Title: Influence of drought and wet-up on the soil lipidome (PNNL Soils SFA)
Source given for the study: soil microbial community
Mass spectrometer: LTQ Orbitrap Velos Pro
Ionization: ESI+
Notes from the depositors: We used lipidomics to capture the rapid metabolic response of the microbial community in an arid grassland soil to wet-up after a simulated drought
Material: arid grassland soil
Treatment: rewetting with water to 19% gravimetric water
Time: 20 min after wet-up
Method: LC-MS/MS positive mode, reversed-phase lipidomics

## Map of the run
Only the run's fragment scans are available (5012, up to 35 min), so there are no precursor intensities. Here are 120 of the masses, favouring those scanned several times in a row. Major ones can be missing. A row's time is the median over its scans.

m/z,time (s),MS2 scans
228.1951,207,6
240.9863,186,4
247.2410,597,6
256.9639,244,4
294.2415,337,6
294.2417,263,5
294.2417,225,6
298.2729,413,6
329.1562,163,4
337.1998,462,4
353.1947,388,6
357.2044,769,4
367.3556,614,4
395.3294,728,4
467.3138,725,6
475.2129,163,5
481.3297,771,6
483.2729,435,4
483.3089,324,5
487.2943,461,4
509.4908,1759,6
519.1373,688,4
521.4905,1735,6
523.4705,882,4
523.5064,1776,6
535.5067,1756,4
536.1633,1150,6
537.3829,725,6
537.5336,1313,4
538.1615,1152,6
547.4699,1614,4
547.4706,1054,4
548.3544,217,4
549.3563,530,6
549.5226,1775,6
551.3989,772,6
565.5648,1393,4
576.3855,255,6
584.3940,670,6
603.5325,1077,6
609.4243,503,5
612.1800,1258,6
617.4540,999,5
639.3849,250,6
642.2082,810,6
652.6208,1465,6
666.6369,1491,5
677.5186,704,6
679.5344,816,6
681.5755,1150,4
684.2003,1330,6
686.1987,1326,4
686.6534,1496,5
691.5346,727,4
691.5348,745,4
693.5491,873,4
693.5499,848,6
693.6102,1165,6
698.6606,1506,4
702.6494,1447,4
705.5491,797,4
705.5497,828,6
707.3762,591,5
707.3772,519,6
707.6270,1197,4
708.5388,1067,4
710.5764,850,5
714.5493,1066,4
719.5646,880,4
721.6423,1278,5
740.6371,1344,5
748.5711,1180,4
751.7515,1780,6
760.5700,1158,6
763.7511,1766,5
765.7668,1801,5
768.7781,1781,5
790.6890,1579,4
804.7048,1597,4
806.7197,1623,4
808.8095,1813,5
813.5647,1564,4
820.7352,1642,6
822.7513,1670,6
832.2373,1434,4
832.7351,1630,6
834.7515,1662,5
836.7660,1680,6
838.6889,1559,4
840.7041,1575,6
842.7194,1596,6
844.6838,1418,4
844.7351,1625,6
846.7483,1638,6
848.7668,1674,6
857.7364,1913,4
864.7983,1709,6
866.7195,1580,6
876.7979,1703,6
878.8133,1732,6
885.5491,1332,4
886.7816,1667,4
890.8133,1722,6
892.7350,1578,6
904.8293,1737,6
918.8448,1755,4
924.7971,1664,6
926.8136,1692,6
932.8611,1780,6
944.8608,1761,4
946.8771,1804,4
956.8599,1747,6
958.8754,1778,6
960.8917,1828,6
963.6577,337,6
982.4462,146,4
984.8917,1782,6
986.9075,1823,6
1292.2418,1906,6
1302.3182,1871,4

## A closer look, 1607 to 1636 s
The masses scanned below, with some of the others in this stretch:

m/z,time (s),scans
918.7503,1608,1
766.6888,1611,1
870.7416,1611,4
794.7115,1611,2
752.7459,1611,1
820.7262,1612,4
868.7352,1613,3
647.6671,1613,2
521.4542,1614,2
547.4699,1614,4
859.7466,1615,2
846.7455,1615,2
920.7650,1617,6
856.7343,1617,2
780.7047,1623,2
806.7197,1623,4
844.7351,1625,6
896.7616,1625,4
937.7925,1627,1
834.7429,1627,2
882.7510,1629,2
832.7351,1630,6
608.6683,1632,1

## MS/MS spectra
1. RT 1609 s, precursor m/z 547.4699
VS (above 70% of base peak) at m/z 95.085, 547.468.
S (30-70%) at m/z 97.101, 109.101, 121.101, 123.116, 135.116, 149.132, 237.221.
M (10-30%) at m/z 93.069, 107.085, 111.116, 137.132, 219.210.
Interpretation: Ion formula C35H63O4+; adduct and structure open. (p = 0.97). Likely class: Glycerolipids.
Assigned peaks:
  547.468 = precursor
  237.221 = C16H29O+
  219.210 = C16H27+
  149.132 = C11H17+
  137.132 = C10H17+
  135.116 = C10H15+
  123.116 = C9H15+
  121.101 = C9H13+
  111.116 = C8H15+
  109.101 = C8H13+
  107.085 = C8H11+
  97.101 = C7H13+
  95.085 = C7H11+
  93.069 = C7H9+

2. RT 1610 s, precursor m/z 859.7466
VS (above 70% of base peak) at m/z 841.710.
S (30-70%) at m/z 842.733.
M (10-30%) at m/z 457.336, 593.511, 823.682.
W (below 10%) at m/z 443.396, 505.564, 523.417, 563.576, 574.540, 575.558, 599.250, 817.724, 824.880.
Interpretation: Best ion formula, uncertain: C53H99N2O6+. This ion alone may not settle the call. (p = 0.63).
Assigned peaks:
  841.710 = C53H95NO6+•
  817.724 = C52H97O6+ (CH2N2 lost)
  593.511 = C37H69O5+
  574.540 = C34H72NO5+
  443.396 = C29H51N2O+

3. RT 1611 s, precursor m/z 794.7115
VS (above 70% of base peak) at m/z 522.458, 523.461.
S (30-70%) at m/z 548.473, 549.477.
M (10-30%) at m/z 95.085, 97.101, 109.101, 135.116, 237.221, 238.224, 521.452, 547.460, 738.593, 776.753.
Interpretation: Best ion formula, uncertain: C49H94NO6+. The selected precursor is its M+2 isotope peak.

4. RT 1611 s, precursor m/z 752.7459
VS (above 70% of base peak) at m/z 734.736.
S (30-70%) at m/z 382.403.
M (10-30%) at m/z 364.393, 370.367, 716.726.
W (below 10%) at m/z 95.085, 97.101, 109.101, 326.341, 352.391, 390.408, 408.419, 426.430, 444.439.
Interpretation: A weak lead: Cer 48:0;O3, C48H97NO4, [M+H]+. (p = 0.67).
Assigned peaks:
  734.736 = C48H96NO3+ (H2O lost)
  716.726 = C48H94NO2+ (2 H2O lost)
  426.430 = C27H56NO2+
  408.419 = C27H54NO+
  382.403 = C25H52NO+
  370.367 = C23H48NO2+
  364.393 = C25H50N+

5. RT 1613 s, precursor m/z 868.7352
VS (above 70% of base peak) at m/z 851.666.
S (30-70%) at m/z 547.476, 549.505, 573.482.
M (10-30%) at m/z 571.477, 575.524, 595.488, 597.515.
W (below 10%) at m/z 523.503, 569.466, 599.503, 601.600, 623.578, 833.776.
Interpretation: Best ion formula, uncertain: C55H98NO6+.

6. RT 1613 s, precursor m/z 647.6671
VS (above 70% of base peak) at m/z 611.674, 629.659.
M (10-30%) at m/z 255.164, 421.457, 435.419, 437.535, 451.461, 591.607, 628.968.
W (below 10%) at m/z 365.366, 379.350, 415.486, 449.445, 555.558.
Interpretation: Best ion formula, uncertain: C44H87O2+.

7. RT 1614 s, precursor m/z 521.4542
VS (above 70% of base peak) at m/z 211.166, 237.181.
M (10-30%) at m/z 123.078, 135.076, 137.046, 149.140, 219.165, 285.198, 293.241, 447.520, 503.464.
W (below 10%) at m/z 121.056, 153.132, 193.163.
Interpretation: Ion formula C33H61O4+; adduct and structure open. A better scan would help confirm this.

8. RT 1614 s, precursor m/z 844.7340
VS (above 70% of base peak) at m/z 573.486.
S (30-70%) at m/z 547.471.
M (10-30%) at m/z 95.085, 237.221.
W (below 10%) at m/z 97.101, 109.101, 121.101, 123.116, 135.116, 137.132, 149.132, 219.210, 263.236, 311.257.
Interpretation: [M+NH4]+ of TG 50:4, C53H94O6 (rule-based lipid annotation).
Assigned peaks:
  573.486 = C37H65O4+
  547.471 = C35H63O4+
  263.236 = C18H31O+
  237.221 = C16H29O+
  219.210 = C16H27+
  149.132 = C11H17+
  137.132 = C10H17+
  135.116 = C10H15+
  123.116 = C9H15+
  121.101 = C9H13+
  109.101 = C8H13+
  97.101 = C7H13+
  95.085 = C7H11+

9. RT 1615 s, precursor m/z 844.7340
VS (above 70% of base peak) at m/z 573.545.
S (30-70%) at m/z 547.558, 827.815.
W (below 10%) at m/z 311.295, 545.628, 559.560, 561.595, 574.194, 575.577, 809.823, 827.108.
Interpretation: Best ion formula, uncertain: C53H98NO6+. A better scan would help confirm this. (p = 0.69).
Assigned peaks:
  573.545 = C35H73O5+

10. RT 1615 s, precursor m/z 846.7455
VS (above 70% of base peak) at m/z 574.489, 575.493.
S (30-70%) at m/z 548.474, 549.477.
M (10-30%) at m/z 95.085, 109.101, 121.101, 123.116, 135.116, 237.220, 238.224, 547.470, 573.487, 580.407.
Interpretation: Best ion formula, uncertain: C53H98NO6+. The selected precursor is its M+2 isotope peak.

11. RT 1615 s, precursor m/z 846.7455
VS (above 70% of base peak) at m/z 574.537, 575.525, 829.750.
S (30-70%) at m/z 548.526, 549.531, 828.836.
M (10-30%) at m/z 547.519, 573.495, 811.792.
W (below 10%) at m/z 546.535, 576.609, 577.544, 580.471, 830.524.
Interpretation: Best ion formula, uncertain: C53H98NO6+. The selected precursor is its M+2 isotope peak.

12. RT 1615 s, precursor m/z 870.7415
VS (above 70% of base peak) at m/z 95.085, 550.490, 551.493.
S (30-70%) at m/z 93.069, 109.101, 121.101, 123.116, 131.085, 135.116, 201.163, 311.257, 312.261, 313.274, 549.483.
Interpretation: Best ion formula, uncertain: C55H98NO6+. The selected precursor is its M+2 isotope peak. (p = 0.72)

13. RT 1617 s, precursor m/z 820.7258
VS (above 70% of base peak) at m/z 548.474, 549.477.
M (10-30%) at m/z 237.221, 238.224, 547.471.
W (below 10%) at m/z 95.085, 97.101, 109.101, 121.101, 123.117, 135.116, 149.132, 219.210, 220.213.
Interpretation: Fragments with one fitting formula: 149.132 C11H17+, 135.116 C10H15+, 123.117 C9H15+, 121.101 C9H13+, 109.101 C8H13+, 97.101 C7H13+, 95.085 C7H11+.

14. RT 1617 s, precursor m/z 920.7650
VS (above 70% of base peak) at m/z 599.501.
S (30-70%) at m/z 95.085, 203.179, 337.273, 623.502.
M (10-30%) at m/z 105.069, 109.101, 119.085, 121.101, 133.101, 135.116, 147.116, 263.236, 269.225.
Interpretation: Lipid: TG 56:8 (C59H98O6, [M+NH4]+). Only the total of carbons and double bonds is known.
Assigned peaks:
  623.502 = C41H67O4+
  599.501 = C39H67O4+
  337.273 = C21H37O3+
  269.225 = C20H29+
  263.236 = C18H31O+
  203.179 = C15H23+
  147.116 = C11H15+
  135.116 = C10H15+
  133.101 = C10H13+
  121.101 = C9H13+
  119.085 = C9H11+
  109.101 = C8H13+
  105.069 = C8H9+
  95.085 = C7H11+

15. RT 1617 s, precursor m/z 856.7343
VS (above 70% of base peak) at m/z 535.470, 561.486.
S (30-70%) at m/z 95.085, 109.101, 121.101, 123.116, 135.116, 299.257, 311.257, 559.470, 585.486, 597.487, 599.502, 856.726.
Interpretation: [M+NH4]+ of TG 51:5, C54H94O6 (rule-based lipid annotation).
Assigned peaks:
  856.726 = precursor
  599.502 = C39H67O4+
  597.487 = C39H65O4+
  585.486 = C38H65O4+
  561.486 = C36H65O4+
  559.470 = C36H63O4+
  535.470 = C34H63O4+
  311.257 = C19H35O3+
  299.257 = C18H35O3+
  135.116 = C10H15+
  123.116 = C9H15+
  121.101 = C9H13+
  109.101 = C8H13+
  95.085 = C7H11+

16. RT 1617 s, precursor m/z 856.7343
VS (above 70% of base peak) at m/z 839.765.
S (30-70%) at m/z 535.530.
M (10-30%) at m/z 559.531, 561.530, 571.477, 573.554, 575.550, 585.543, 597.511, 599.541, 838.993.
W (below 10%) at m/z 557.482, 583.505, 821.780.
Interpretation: Best ion formula, uncertain: C54H98NO6+.

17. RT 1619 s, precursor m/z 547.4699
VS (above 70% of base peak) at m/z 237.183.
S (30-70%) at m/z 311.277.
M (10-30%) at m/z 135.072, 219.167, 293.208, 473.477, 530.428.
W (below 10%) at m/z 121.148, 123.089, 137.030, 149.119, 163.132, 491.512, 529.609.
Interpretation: Ion formula C35H63O4+; adduct and structure open. A better scan would help confirm this.

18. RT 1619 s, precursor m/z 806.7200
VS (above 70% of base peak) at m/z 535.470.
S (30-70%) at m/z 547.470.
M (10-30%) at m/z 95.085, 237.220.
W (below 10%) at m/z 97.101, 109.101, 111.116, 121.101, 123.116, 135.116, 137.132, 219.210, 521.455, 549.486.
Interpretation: [M+NH4]+ of TG 47:2, C50H92O6 (rule-based lipid annotation). Only the total of carbons and double bonds is known.
Assigned peaks:
  549.486 = C35H65O4+
  547.470 = C35H63O4+
  535.470 = C34H63O4+
  521.455 = C33H61O4+
  237.220 = C16H29O+
  219.210 = C16H27+
  137.132 = C10H17+
  135.116 = C10H15+
  123.116 = C9H15+
  121.101 = C9H13+
  111.116 = C8H15+
  109.101 = C8H13+
  97.101 = C7H13+
  95.085 = C7H11+

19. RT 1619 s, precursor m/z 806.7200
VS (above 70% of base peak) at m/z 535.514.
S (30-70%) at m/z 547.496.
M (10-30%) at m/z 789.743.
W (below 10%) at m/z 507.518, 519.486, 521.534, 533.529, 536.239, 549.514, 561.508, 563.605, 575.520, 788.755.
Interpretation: Best ion formula, uncertain: C50H96NO6+.

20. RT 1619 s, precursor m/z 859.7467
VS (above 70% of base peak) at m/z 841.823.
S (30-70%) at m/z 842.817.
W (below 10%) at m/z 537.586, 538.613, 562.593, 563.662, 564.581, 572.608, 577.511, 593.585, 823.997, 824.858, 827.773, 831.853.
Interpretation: Best ion formula, uncertain: C53H99N2O6+. This ion alone may not settle the call.

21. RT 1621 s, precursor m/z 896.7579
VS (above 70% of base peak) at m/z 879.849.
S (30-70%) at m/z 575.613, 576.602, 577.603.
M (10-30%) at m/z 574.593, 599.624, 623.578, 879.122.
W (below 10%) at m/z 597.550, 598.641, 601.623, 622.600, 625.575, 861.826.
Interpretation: Best ion formula, uncertain: C57H100NO6+. The selected precursor is its M+2 isotope peak.

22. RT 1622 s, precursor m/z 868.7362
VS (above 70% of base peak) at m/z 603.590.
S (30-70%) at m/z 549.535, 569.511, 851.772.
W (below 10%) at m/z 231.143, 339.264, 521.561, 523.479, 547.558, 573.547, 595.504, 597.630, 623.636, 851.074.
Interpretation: Ion formula C55H98NO6+; adduct and structure open. (p = 0.91). Likely class: Glycerolipids.
Assigned peaks:
  597.630 = C43H81+
  595.504 = C40H67O3+
  569.511 = C35H69O5+

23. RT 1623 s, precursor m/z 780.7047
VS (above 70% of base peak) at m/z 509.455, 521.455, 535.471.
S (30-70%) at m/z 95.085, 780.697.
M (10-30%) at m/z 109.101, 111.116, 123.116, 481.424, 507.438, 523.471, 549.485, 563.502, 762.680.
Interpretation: Level 3: TG 45:1 | C48H90O6 | [M+NH4]+. Only the total of carbons and double bonds is known.
Assigned peaks:
  780.697 = precursor
  563.502 = C36H67O4+
  549.485 = C35H65O4+
  535.471 = C34H63O4+
  523.471 = C33H63O4+
  521.455 = C33H61O4+
  509.455 = C32H61O4+
  507.438 = C32H59O4+
  481.424 = C30H57O4+
  123.116 = C9H15+
  111.116 = C8H15+
  109.101 = C8H13+
  95.085 = C7H11+

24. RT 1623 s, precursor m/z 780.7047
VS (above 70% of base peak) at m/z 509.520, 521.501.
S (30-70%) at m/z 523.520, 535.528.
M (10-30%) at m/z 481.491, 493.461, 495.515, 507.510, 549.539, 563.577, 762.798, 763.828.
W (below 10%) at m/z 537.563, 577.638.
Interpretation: Ion formula C48H94NO6+; adduct and structure open. A better scan would help confirm this.

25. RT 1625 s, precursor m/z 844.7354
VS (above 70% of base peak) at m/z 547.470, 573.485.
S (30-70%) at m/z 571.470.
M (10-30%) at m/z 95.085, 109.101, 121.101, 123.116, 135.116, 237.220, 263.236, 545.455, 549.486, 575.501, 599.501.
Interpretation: Level 3: TG 50:4 | C53H94O6 | [M+NH4]+.
Assigned peaks:
  599.501 = C39H67O4+
  575.501 = C37H67O4+
  573.485 = C37H65O4+
  571.470 = C37H63O4+
  549.486 = C35H65O4+
  547.470 = C35H63O4+
  545.455 = C35H61O4+
  263.236 = C18H31O+
  237.220 = C16H29O+
  135.116 = C10H15+
  123.116 = C9H15+
  121.101 = C9H13+
  109.101 = C8H13+
  95.085 = C7H11+

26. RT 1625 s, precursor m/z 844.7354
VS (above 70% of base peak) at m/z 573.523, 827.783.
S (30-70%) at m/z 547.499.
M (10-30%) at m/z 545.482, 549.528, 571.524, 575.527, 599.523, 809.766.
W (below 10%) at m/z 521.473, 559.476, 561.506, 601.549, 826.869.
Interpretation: Best ion formula, uncertain: C53H98NO6+.

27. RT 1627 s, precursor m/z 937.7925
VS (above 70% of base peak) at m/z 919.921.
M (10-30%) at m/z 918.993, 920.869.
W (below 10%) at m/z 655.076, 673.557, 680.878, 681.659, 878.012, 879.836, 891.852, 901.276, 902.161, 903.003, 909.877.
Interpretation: Best ion formula, uncertain: C59H105N2O6+. This ion alone may not settle the call.

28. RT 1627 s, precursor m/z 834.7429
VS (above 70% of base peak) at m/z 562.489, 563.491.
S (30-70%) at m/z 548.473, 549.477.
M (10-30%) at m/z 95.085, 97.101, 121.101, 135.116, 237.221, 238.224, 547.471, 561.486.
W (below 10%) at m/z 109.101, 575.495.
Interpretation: Fragments with one fitting formula: 135.116 C10H15+, 121.101 C9H13+, 109.101 C8H13+, 97.101 C7H13+, 95.085 C7H11+.

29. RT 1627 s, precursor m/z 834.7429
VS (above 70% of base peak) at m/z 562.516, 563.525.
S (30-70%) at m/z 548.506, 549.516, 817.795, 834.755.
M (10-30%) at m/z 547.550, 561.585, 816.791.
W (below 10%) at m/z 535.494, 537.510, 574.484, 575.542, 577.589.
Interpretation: Best ion formula, uncertain: C52H98NO6+. The selected precursor is its M+2 isotope peak. (p = 0.80)

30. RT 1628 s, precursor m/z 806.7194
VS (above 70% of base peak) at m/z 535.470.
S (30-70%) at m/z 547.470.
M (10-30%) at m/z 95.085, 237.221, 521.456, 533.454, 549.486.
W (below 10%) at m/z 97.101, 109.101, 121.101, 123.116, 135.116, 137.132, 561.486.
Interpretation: [M+NH4]+ of TG 47:2, C50H92O6 (rule-based lipid annotation).
Assigned peaks:
  561.486 = C36H65O4+
  549.486 = C35H65O4+
  547.470 = C35H63O4+
  535.470 = C34H63O4+
  533.454 = C34H61O4+
  521.456 = C33H61O4+
  237.221 = C16H29O+
  137.132 = C10H17+
  135.116 = C10H15+
  123.116 = C9H15+
  121.101 = C9H13+
  109.101 = C8H13+
  97.101 = C7H13+
  95.085 = C7H11+

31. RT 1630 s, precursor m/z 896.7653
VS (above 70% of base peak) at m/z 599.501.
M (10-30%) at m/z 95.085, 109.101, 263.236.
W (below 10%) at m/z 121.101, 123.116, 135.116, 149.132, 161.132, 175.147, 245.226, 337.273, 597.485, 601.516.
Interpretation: triacylglycerol; TG 54:6; C57H98O6; [M+NH4]+. Sum composition; the individual chains are not resolved.
Assigned peaks:
  601.516 = C39H69O4+
  599.501 = C39H67O4+
  597.485 = C39H65O4+
  337.273 = C21H37O3+
  263.236 = C18H31O+
  245.226 = C18H29+
  175.147 = C13H19+
  161.132 = C12H17+
  149.132 = C11H17+
  135.116 = C10H15+
  123.116 = C9H15+
  121.101 = C9H13+
  109.101 = C8H13+
  95.085 = C7H11+

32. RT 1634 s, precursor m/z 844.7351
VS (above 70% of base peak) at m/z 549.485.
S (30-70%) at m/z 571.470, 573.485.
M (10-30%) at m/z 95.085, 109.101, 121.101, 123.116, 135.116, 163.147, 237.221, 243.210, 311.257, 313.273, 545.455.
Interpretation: Level 3: TG 50:4 | C53H94O6 | [M+NH4]+. Only the total of carbons and double bonds is known.
Assigned peaks:
  573.485 = C37H65O4+
  571.470 = C37H63O4+
  549.485 = C35H65O4+
  545.455 = C35H61O4+
  313.273 = C19H37O3+
  311.257 = C19H35O3+
  243.210 = C18H27+
  237.221 = C16H29O+
  163.147 = C12H19+
  135.116 = C10H15+
  123.116 = C9H15+
  121.101 = C9H13+
  109.101 = C8H13+
  95.085 = C7H11+

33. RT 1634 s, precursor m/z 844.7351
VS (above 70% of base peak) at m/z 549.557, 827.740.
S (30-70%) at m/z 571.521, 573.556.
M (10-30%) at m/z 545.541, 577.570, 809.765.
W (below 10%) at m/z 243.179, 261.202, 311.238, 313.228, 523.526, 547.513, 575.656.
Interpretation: Best ion formula, uncertain: C53H98NO6+.

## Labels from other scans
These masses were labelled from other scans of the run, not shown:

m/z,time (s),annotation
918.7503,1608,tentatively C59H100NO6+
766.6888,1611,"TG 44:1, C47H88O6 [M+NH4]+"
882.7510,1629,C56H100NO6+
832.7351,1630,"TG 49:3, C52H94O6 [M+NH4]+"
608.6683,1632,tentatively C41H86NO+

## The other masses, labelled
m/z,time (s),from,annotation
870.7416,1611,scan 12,perhaps an isotope peak of C55H98NO6+
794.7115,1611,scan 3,perhaps an isotope peak of C49H94NO6+
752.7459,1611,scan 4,"tentatively Cer 48:0;O3, C48H97NO4 [M+H]+"
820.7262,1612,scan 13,unknown
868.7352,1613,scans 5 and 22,tentatively C55H98NO6+
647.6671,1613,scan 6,tentatively C44H87O2+
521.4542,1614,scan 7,probably C33H61O4+
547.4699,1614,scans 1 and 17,C35H63O4+
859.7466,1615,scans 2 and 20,tentatively C53H99N2O6+
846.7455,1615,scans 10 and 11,perhaps an isotope peak of C53H98NO6+
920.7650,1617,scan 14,"TG 56:8, C59H98O6 [M+NH4]+"
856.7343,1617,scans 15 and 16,"TG 51:5, C54H94O6 [M+NH4]+"
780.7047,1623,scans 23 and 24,"TG 45:1, C48H90O6 [M+NH4]+"
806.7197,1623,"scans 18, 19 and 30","TG 47:2, C50H92O6 [M+NH4]+"
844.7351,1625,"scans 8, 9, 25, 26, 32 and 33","TG 50:4, C53H94O6 [M+NH4]+"
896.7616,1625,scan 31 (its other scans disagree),"TG 54:6, C57H98O6 [M+NH4]+"
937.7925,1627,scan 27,tentatively C59H105N2O6+
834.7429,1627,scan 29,perhaps an isotope peak of C52H98NO6+